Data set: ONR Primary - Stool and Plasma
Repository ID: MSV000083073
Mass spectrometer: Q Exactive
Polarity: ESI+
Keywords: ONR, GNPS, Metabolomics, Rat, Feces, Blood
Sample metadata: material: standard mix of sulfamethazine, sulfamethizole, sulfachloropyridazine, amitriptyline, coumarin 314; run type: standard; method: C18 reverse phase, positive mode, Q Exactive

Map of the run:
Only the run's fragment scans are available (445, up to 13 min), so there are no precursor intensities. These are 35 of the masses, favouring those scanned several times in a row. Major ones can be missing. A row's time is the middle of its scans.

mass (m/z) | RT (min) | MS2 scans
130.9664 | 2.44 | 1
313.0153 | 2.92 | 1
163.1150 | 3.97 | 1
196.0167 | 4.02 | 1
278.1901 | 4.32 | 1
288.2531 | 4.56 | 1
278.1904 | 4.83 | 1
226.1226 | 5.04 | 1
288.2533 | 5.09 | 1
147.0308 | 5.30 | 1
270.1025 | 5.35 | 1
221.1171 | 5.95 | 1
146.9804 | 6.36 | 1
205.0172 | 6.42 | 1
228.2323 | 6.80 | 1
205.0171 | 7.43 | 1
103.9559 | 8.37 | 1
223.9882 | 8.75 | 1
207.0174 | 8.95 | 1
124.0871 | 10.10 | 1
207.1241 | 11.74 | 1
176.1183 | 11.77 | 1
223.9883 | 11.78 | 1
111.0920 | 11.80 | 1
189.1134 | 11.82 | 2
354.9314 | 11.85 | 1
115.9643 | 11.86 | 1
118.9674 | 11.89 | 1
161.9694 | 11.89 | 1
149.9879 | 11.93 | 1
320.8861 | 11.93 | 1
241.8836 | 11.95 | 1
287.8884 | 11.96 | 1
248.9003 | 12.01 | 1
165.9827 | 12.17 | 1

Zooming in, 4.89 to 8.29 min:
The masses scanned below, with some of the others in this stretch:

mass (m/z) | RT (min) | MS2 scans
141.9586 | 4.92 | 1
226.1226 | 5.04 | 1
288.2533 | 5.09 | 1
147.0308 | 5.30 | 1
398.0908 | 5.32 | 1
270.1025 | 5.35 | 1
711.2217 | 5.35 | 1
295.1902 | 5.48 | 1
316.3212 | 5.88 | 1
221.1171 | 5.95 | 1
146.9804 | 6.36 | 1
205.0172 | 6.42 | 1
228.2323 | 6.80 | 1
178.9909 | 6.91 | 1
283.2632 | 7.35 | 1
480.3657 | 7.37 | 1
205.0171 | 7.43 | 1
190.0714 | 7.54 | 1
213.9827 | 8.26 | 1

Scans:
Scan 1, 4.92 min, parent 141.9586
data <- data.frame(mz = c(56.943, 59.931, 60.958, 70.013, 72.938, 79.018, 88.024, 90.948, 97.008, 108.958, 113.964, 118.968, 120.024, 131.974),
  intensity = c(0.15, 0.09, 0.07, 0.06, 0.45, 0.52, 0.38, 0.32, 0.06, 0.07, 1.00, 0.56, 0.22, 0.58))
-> Likely inorganic or metal-containing ion.

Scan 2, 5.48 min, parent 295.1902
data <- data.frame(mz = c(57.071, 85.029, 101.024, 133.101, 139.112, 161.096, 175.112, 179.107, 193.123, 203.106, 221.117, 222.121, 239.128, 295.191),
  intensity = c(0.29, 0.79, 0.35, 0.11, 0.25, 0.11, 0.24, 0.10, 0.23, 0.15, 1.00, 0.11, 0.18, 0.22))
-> Ion C17H27O4+, likely [M+H]+ of C17H26O4; structure open.
Assigned peaks:
295.191 = C17H27O4+ precursor
239.128 = C13H19O4+ loss of C4H8
221.117 = C13H17O3+ loss of C4H10O
193.123 = C12H17O2+
179.107 = C11H15O2+
175.112 = C12H15O+
161.096 = C11H13O+
139.112 = C9H15O+
133.101 = C10H13+
101.024 = C4H5O3+
85.029 = C4H5O2+
57.071 = C4H9+

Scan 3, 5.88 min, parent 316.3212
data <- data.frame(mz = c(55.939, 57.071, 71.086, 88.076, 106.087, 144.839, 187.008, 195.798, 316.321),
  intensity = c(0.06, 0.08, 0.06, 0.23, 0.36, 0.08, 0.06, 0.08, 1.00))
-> Ion formula probably C19H42NO2+.
Assigned peaks:
316.321 = C19H42NO2+ precursor
106.087 = C4H12NO2+
88.076 = C4H10NO+
71.086 = C5H11+
57.071 = C4H9+

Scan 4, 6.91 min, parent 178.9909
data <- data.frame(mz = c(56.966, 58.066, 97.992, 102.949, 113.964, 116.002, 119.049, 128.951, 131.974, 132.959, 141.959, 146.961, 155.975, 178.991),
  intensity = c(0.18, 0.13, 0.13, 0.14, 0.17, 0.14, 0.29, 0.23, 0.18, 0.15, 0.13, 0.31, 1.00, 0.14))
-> Likely inorganic or metal-containing ion.

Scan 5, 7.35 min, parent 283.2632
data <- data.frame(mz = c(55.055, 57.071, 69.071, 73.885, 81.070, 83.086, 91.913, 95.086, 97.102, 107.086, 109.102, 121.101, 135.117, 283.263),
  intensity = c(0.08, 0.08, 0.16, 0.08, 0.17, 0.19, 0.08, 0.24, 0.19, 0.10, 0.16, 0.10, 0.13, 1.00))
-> Ion C18H35O2+, likely [M+H]+ of C18H34O2; structure open.
Assigned peaks:
283.263 = C18H35O2+ precursor
135.117 = C10H15+
121.101 = C9H13+
109.102 = C8H13+
107.086 = C8H11+
97.102 = C7H13+
95.086 = C7H11+
83.086 = C6H11+
81.070 = C6H9+
69.071 = C5H9+
57.071 = C4H9+
55.055 = C4H7+

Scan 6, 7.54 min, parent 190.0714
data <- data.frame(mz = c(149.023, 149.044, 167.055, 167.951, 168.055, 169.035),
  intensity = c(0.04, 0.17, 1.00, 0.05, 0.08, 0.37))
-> Likely siloxane background ion.

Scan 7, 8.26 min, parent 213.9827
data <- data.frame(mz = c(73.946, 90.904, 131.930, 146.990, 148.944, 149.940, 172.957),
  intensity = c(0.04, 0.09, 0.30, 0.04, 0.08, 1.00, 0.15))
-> Likely inorganic or metal-containing ion.

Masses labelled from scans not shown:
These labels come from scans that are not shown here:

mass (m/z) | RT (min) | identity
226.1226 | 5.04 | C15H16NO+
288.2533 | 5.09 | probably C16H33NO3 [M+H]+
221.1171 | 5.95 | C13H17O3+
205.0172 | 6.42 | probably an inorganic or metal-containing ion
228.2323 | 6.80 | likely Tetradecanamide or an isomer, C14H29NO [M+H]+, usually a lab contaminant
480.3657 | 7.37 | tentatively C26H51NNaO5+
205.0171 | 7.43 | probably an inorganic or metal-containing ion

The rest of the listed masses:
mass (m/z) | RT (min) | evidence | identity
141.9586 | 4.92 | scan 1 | probably an inorganic or metal-containing ion
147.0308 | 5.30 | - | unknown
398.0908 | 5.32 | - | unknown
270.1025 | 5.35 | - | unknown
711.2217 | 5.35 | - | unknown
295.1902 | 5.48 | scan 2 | probably C17H26O4 [M+H]+
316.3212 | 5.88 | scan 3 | tentatively C19H42NO2+
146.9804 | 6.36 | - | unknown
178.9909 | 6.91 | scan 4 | probably an inorganic or metal-containing ion
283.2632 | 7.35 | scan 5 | probably C18H34O2 [M+H]+
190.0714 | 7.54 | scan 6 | probably a siloxane background ion
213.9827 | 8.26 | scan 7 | probably an inorganic or metal-containing ion